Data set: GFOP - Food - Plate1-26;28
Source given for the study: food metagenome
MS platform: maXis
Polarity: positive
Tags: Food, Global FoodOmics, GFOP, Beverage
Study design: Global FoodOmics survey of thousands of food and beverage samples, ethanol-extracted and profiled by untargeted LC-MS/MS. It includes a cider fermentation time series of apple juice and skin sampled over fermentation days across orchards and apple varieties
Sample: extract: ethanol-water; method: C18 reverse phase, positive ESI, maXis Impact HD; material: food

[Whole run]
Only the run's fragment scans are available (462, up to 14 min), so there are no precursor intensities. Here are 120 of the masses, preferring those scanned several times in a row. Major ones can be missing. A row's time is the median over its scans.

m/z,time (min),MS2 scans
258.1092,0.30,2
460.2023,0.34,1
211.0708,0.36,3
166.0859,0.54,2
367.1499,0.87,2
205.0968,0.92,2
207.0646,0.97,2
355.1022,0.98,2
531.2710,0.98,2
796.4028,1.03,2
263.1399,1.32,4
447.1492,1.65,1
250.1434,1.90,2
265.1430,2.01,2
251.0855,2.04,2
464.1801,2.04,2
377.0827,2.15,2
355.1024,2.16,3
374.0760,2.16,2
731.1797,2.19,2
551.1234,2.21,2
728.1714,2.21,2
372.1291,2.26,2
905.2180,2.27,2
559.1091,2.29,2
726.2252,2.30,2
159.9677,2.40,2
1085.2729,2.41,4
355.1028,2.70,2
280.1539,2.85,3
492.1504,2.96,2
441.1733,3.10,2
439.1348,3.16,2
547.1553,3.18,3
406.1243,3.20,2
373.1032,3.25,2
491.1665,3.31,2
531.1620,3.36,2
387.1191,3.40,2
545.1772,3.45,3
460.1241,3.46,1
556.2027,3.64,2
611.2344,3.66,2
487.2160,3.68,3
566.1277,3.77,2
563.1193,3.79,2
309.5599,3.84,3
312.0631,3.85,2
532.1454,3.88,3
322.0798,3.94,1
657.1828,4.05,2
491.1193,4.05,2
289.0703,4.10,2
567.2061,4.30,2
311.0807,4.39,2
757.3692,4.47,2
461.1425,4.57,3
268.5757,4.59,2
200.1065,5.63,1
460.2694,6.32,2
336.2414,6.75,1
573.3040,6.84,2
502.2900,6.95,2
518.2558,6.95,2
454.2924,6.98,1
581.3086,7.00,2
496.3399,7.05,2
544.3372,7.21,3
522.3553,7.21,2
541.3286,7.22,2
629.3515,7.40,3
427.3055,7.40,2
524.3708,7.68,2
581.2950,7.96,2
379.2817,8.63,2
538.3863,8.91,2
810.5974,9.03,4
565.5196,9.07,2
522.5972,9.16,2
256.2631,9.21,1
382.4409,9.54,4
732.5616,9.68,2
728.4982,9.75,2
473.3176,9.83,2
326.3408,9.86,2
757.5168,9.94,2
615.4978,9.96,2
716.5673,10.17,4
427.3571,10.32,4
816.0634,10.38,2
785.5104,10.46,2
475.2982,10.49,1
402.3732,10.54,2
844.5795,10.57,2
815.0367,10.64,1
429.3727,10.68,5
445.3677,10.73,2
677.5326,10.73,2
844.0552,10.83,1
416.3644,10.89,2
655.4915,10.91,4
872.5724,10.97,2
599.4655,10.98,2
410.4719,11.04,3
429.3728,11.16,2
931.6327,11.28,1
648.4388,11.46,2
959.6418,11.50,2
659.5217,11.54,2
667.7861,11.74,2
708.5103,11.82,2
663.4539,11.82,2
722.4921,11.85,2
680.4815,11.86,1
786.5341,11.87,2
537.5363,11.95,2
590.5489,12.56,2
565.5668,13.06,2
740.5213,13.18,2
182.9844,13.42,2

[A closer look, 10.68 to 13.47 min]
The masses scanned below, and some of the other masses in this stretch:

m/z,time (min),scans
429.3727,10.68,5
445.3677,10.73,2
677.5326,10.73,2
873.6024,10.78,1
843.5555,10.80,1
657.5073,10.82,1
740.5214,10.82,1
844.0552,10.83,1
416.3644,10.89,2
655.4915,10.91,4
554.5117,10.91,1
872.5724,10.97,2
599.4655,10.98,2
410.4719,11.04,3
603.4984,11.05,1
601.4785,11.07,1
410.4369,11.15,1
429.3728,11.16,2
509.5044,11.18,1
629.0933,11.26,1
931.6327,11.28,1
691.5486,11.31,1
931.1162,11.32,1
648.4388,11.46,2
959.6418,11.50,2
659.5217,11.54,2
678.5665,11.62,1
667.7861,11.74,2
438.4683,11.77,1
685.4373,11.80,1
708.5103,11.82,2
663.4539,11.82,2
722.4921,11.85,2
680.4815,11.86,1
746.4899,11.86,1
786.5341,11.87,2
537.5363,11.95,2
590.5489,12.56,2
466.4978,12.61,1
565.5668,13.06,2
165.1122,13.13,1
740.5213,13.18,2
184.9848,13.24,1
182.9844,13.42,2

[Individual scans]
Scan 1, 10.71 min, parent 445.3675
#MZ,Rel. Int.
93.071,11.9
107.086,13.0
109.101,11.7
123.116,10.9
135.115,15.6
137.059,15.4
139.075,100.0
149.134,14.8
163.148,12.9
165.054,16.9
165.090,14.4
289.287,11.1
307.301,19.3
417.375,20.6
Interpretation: Ion formula C29H49O3+; adduct and structure open.
Peaks:
- 289.287 C21H37+
- 165.054 C9H9O3+
- 163.148 C12H19+
- 139.075 C8H11O2+
- 137.059 C8H9O2+
- 123.116 C9H15+
- 109.101 C8H13+
- 107.086 C8H11+
- 93.071 C7H9+
Possible structures for C29H48O3 [M+H]+ (probability):
- Cc1c(C)c2c(c(C=O)c1O)CCC(C)(CCCC(C)CCCC(C)CCCC(C)C)O2 0.08
- CC(=CCC1=C(C)C(=O)C2(C)OC2(C)C1=O)CCCC(C)CCCC(C)CCCC(C)C 0.04
- other 0.88

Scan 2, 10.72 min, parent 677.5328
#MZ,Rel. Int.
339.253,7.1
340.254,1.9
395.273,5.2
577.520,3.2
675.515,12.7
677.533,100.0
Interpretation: Reads as inorganic or metal-containing ion.

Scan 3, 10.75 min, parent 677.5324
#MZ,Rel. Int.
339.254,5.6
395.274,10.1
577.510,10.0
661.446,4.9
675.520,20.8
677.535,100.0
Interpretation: Ion formula C39H74NaO7+; adduct and structure open. This scan alone may not settle the call.

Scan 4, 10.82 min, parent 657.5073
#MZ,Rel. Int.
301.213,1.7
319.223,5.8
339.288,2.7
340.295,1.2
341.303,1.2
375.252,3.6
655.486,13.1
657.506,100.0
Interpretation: Ion formula C39H70NaO6+; adduct and structure open. Class: Glycerolipids.
Peaks:
- 657.506 precursor
- 341.303 C21H41O3+
- 319.223 C18H32NaO3+
- 301.213 C18H30NaO2+

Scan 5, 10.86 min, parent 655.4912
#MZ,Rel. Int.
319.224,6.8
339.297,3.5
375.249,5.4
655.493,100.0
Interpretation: Best ion formula, uncertain: C39H68NaO6+.
Peaks:
- 655.493 precursor
- 375.249 C21H36NaO4+
- 319.224 C18H32NaO3+

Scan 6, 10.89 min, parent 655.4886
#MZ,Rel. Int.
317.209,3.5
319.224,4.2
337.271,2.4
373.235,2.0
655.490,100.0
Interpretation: Best ion formula, uncertain: C39H68NaO6+.
Peaks:
- 655.490 precursor
- 337.271 C19H38NaO3+
- 319.224 C18H32NaO3+

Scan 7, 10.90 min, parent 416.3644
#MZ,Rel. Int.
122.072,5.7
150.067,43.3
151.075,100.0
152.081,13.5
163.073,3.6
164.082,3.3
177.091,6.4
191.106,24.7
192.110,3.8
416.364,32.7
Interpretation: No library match. Formula candidates: C24H51NO2P+, score 0.09.

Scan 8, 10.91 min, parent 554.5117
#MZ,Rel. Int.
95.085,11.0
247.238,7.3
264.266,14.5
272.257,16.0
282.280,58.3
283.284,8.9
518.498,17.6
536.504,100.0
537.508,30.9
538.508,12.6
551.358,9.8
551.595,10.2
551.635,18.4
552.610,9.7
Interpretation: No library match. No confident formula. Low-mass fragments fit 95.085 C7H11+.

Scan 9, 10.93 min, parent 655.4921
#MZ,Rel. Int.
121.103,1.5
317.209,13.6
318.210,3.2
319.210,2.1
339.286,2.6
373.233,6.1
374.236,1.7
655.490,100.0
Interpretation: Best ion formula, uncertain: C39H68NaO6+.
Peaks:
- 655.490 precursor
- 373.233 C21H34NaO4+
- 339.286 C19H40NaO3+
- 319.210 C16H31O6+

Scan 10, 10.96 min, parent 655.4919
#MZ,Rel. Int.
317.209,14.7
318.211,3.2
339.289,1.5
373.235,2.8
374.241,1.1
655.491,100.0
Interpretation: Best ion formula, uncertain: C39H68NaO6+.
Peaks:
- 655.491 precursor
- 339.289 C21H39O3+

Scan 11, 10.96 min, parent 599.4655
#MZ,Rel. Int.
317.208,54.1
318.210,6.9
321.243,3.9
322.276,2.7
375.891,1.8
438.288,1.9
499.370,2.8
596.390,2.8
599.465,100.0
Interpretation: Ion C36H64NaO5+, likely [M+Na]+ of C36H64O5; structure open. Class: Fatty Acyls.
Peaks:
- 599.465 precursor
- 321.243 C20H33O3+
- 317.208 C18H30NaO3+

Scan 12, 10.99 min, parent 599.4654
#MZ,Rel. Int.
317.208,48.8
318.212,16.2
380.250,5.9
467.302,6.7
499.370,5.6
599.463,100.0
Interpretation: Best ion formula, uncertain: C36H64NaO5+. This scan alone may not settle the call.
Peaks:
- 599.463 precursor
- 317.208 C18H30NaO3+

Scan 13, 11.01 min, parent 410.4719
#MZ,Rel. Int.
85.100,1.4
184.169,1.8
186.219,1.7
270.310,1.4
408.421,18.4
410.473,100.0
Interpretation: Best ion formula, uncertain: C28H60N+. This scan alone may not settle the call.

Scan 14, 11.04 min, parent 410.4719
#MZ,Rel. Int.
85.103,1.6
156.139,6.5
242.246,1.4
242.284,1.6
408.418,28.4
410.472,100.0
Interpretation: Best ion formula, uncertain: C28H60N+. This scan alone may not settle the call.

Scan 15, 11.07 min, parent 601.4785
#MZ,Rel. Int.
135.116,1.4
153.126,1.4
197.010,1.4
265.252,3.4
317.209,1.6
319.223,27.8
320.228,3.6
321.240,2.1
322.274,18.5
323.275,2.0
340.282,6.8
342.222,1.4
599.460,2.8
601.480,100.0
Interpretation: Best ion formula, uncertain: C36H66NaO5+. This scan alone may not settle the call.

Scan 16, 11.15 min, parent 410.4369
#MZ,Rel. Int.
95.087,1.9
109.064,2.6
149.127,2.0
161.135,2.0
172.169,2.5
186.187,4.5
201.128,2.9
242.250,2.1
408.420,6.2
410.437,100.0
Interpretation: Best ion formula, uncertain: C27H56NO+. This scan alone may not settle the call.

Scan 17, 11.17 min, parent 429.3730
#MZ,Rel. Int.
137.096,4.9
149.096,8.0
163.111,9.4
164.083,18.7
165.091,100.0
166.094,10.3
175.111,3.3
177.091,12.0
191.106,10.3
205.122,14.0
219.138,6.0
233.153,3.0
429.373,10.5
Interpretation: Ion C29H49O2+, likely [M+H]+ of C29H48O2; structure open. Class: Prenol lipids.
Peaks:
- 429.373 precursor
- 219.138 C14H19O2+
- 205.122 C13H17O2+
- 191.106 C12H15O2+
- 177.091 C11H13O2+
- 165.091 C10H13O2+
- 164.083 C10H12O2+•
- 163.111 C11H15O+
- 149.096 C10H13O+
- 137.096 C9H13O+

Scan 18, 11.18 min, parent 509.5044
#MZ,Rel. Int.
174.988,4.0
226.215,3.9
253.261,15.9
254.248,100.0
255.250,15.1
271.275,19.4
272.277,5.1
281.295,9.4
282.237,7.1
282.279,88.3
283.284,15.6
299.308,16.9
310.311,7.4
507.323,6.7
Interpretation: Ion C32H65N2O2+, likely [M+H]+ of C32H64N2O2; structure open. Class: Fatty Acyls.
Peaks:
- 310.311 C20H40NO+
- 282.279 C18H36NO+
- 281.295 C18H37N2+
- 271.275 C16H35N2O+
- 254.248 C16H32NO+
Possible structures for C32H64N2O2 [M+H]+ (probability):
- N-[2-(tetradecanoylamino)ethyl]hexadecanamide, CCCCCCCCCCCCCCCC(=O)NCCNC(=O)CCCCCCCCCCCCC 0.50
- other 0.50

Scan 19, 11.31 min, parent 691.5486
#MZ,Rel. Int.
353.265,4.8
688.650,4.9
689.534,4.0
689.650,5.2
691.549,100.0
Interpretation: Reads as inorganic or metal-containing ion.

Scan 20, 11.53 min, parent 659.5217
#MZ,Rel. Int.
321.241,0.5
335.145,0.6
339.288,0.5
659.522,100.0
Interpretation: Best ion formula, uncertain: C39H72NaO6+. This scan alone may not settle the call.
Peaks:
- 659.522 precursor
- 335.145 C16H24NaO6+

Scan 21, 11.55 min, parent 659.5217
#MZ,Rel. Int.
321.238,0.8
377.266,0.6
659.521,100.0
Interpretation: Best ion formula, uncertain: C39H72NaO6+.
Peaks:
- 659.521 precursor
- 321.238 C18H34NaO3+

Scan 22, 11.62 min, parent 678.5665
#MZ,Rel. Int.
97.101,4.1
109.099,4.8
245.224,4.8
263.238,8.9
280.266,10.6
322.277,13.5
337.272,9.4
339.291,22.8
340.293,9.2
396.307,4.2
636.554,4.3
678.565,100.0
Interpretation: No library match. No confident formula. Neutral losses: C2H2O to 636.554. Low-mass fragments fit 97.101 C7H13+.

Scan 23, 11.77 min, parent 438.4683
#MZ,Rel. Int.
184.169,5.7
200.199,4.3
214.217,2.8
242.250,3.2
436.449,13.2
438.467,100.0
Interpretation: Best ion formula, uncertain: C29H60NO+.

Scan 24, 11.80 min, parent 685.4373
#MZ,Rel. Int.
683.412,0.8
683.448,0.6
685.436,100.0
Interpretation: Ion formula C42H63NaO4P+; adduct and structure open. This ion alone may not settle the call.

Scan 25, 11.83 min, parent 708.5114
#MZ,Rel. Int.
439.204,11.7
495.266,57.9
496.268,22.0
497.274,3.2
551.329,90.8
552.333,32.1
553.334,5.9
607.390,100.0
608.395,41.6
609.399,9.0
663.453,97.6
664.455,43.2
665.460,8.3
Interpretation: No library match. Formula candidates: C44H71NO4P+, score 0.14. Neutral losses: C2H7N to 663.453.

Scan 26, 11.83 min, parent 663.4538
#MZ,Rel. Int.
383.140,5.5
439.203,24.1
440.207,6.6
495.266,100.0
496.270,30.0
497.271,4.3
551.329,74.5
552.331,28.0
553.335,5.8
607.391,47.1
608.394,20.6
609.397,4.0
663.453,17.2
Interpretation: [M+H]+ of Tris(2,4-di-tert-butylphenyl)phosphate (C42H63O4P); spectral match. c1cc(C(C)(C)C)cc(C(C)(C)C)c1OP(=O)(Oc1ccc(C(C)(C)C)cc1C(C)(C)C)Oc1ccc(C(C)(C)C)cc1C(C)(C)C.
Peaks:
- 663.453 precursor
- 607.391 C38H56O4P+
- 551.329 C34H48O4P+
- 495.266 C30H40O4P+
- 439.203 C26H32O4P+
- 383.140 C22H24O4P+

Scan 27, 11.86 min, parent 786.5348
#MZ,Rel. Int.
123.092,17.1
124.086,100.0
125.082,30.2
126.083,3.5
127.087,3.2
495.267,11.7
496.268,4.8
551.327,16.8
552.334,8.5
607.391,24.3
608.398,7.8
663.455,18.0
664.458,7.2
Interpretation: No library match. No confident formula. Low-mass fragments fit 125.082 C5H9N4+, 124.086 C6H10N3+, 123.092 C7H11N2+.

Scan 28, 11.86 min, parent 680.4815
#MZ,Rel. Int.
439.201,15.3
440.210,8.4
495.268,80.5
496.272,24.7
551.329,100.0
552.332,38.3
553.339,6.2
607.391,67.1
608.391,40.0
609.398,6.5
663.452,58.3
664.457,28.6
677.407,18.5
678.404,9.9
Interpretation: Appears at about the same time as scan 26, and the two masses fit one molecule, C42H63O4P, as [M+H]+ there and [M+NH4]+ here. Likely Tris(2,4-di-tert-butylphenyl)phosphate, CC(C)(C)c1ccc(OP(=O)(Oc2ccc(C(C)(C)C)cc2C(C)(C)C)Oc2ccc(C(C)(C)C)cc2C(C)(C)C)c(C(C)(C)C)c1 (C42H63O4P, [M+NH4]+). Class: Organic phosphoric acids and derivatives.
Peaks:
- 663.452 C42H64O4P+
- 607.391 C38H56O4P+
- 551.329 C34H48O4P+
- 439.201 C26H32O4P+
Possible structures for C42H63O4P [M+NH4]+ (probability):
- Tris(2,4-di-tert-butylphenyl)phosphate, CC(C)(C)c1ccc(OP(=O)(Oc2ccc(C(C)(C)C)cc2C(C)(C)C)Oc2ccc(C(C)(C)C)cc2C(C)(C)C)c(C(C)(C)C)c1 0.80
- other 0.20

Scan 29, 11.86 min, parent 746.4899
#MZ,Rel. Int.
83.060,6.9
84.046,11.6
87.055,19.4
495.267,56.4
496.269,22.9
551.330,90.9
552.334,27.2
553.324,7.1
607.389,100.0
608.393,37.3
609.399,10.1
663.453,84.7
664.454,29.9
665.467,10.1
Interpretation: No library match. No confident formula. Low-mass fragments fit 87.055 C3H7N2O+, 83.060 C4H7N2+.

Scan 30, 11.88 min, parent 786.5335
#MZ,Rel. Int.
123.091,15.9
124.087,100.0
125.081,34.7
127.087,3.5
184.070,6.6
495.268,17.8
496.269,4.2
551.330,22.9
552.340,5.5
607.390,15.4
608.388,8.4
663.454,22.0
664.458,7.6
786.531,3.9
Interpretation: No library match. No confident formula. Low-mass fragments fit 125.081 C5H9N4+, 123.091 C7H11N2+.

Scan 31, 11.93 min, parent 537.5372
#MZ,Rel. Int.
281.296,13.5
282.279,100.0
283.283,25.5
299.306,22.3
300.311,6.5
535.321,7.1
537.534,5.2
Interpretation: Tentatively N-[2-(hexadecanoylamino)ethyl]hexadecanamide, CCCCCCCCCCCCCCCC(=O)NCCNC(=O)CCCCCCCCCCCCCCC or a related isomer (C34H68N2O2, [M+H]+). This scan alone may not settle the call.
Peaks:
- 537.534 precursor
- 299.306 C18H39N2O+
- 282.279 C18H36NO+

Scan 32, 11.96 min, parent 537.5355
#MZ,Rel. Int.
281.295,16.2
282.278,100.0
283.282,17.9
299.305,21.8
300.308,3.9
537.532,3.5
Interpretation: Tentatively N-[2-(hexadecanoylamino)ethyl]hexadecanamide, CCCCCCCCCCCCCCCC(=O)NCCNC(=O)CCCCCCCCCCCCCCC or a related isomer (C34H68N2O2, [M+H]+). Class: Fatty Acyls.
Peaks:
- 537.532 precursor
- 299.305 C18H39N2O+
- 282.278 C18H36NO+
- 281.295 C18H37N2+

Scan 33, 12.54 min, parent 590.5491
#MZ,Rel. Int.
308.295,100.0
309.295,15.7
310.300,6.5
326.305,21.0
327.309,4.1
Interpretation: Tentatively 2-[(9Z)-octadecenoylamino]ethyl (9Z)-octadecenoate, CCCCCCCCC=CCCCCCCCC(=O)NCCOC(=O)CCCCCCCC=CCCCCCCCC or a related isomer (C38H71NO3, [M+H]+). Class: Fatty Acyls.
Peaks:
- 326.305 C20H40NO2+
- 308.295 C20H38NO+

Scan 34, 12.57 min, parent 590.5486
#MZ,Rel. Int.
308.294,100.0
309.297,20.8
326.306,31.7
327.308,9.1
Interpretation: Tentatively 2-[(9Z)-octadecenoylamino]ethyl (9Z)-octadecenoate, CCCCCCCCC=CCCCCCCCC(=O)NCCOC(=O)CCCCCCCC=CCCCCCCCC or a related isomer (C38H71NO3, [M+H]+).
Peaks:
- 326.306 C20H40NO2+
- 308.294 C20H38NO+

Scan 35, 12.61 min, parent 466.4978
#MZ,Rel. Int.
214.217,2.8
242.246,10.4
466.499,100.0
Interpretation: Best ion formula, uncertain: C31H64NO+. This scan alone may not settle the call.
Peaks:
- 466.499 precursor
- 242.246 C15H32NO+
- 214.217 C13H28NO+

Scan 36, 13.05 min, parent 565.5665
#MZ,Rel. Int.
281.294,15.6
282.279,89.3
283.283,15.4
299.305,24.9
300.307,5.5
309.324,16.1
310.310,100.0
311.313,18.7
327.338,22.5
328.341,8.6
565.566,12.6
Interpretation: Tentatively N-[2-(hexadecanoylamino)ethyl]octadecanamide, CCCCCCCCCCCCCCCCCC(=O)NCCNC(=O)CCCCCCCCCCCCCCC or a related isomer (C36H72N2O2, [M+H]+). Class: Fatty Acyls.
Peaks:
- 565.566 precursor
- 327.338 C20H43N2O+
- 310.310 C20H40NO+
- 299.305 C18H39N2O+
- 282.279 C18H36NO+
- 281.294 C18H37N2+

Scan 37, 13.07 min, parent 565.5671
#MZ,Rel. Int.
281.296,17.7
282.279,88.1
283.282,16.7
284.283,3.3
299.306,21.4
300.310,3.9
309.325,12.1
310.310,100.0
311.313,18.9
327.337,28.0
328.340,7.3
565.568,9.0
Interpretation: Tentatively N-[2-(hexadecanoylamino)ethyl]octadecanamide, CCCCCCCCCCCCCCCCCC(=O)NCCNC(=O)CCCCCCCCCCCCCCC or a related isomer (C36H72N2O2, [M+H]+). Class: Fatty Acyls.
Peaks:
- 565.568 precursor
- 327.337 C20H43N2O+
- 310.310 C20H40NO+
- 309.325 C20H41N2+
- 299.306 C18H39N2O+
- 282.279 C18H36NO+
- 281.296 C18H37N2+

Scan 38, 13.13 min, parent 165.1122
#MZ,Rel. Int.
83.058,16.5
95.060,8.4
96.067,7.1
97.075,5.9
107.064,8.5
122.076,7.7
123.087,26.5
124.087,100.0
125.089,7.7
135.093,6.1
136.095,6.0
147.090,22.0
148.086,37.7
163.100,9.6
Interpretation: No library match. No confident formula. Neutral losses: NH3 to 148.086. Low-mass fragments fit 148.086 C8H10N3+, 95.060 C5H7N2+.

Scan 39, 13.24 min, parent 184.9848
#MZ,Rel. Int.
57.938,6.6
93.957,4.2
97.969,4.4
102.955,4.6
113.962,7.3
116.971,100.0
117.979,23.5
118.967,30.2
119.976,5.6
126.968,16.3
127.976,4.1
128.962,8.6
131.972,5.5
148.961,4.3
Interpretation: Reads as inorganic or metal-containing ion.

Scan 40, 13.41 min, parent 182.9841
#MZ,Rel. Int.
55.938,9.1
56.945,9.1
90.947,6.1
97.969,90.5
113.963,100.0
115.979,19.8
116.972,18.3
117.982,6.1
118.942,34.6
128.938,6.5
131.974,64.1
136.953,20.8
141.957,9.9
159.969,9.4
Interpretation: Reads as inorganic or metal-containing ion.

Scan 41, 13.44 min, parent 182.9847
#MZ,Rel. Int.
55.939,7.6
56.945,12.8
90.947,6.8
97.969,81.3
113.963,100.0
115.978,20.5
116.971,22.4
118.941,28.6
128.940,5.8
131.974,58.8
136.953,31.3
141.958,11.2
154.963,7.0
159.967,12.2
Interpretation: Reads as inorganic or metal-containing ion.

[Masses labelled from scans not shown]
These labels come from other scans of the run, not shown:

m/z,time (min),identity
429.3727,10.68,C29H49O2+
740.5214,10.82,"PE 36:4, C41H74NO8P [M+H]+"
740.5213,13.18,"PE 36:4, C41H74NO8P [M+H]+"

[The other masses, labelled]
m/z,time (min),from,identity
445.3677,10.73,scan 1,C29H49O3+
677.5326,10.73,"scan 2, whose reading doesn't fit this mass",not assigned
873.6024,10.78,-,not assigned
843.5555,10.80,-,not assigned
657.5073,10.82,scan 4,C39H70NaO6+
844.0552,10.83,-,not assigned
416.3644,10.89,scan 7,not assigned
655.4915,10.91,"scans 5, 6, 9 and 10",tentatively C39H68NaO6+
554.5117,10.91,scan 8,not assigned
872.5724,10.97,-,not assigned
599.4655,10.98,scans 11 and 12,probably C36H64O5 [M+Na]+
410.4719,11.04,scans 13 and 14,tentatively C28H60N+
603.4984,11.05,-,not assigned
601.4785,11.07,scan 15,tentatively C36H66NaO5+
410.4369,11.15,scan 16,tentatively C27H56NO+
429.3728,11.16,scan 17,probably C29H48O2 [M+H]+
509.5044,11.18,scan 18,probably C32H64N2O2 [M+H]+
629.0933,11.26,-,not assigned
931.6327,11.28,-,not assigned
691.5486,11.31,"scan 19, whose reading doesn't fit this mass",not assigned
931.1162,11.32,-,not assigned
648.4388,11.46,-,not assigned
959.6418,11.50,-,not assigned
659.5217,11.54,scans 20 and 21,tentatively C39H72NaO6+
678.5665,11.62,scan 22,not assigned
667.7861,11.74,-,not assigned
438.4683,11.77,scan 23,tentatively C29H60NO+
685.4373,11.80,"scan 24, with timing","probably [M+Na]+ of the molecule that gives 663.4539 (putatively Tris(2,4-di-tert-butylphenyl)phosphate), usually a lab contaminant"
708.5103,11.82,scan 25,not assigned
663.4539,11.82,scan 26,"putatively Tris(2,4-di-tert-butylphenyl)phosphate, C42H63O4P [M+H]+, usually a lab contaminant"
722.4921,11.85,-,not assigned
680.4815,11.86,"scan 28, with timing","probably [M+NH4]+ of the molecule that gives 663.4539 (putatively Tris(2,4-di-tert-butylphenyl)phosphate), usually a lab contaminant"
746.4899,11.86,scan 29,not assigned
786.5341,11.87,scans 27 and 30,not assigned
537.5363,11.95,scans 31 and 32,"tentatively N-[2-(hexadecanoylamino)ethyl]hexadecanamide or an isomer, C34H68N2O2 [M+H]+, usually a lab contaminant"
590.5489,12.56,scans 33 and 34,"tentatively 2-[(9Z)-octadecenoylamino]ethyl (9Z)-octadecenoate or an isomer, C38H71NO3 [M+H]+"
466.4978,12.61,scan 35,tentatively C31H64NO+
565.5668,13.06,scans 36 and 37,"tentatively N-[2-(hexadecanoylamino)ethyl]octadecanamide or an isomer, C36H72N2O2 [M+H]+, usually a lab contaminant"
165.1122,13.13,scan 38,not assigned
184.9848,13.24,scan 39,probably an inorganic or metal-containing ion
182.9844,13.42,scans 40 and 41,probably an inorganic or metal-containing ion

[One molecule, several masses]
- At 11.82 min, 3 masses probably come from one molecule, putatively Tris(2,4-di-tert-butylphenyl)phosphate (C42H63O4P), usually a lab contaminant: 663.4539 [M+H]+, 685.4373 [M+Na]+ and 680.4815 [M+NH4]+.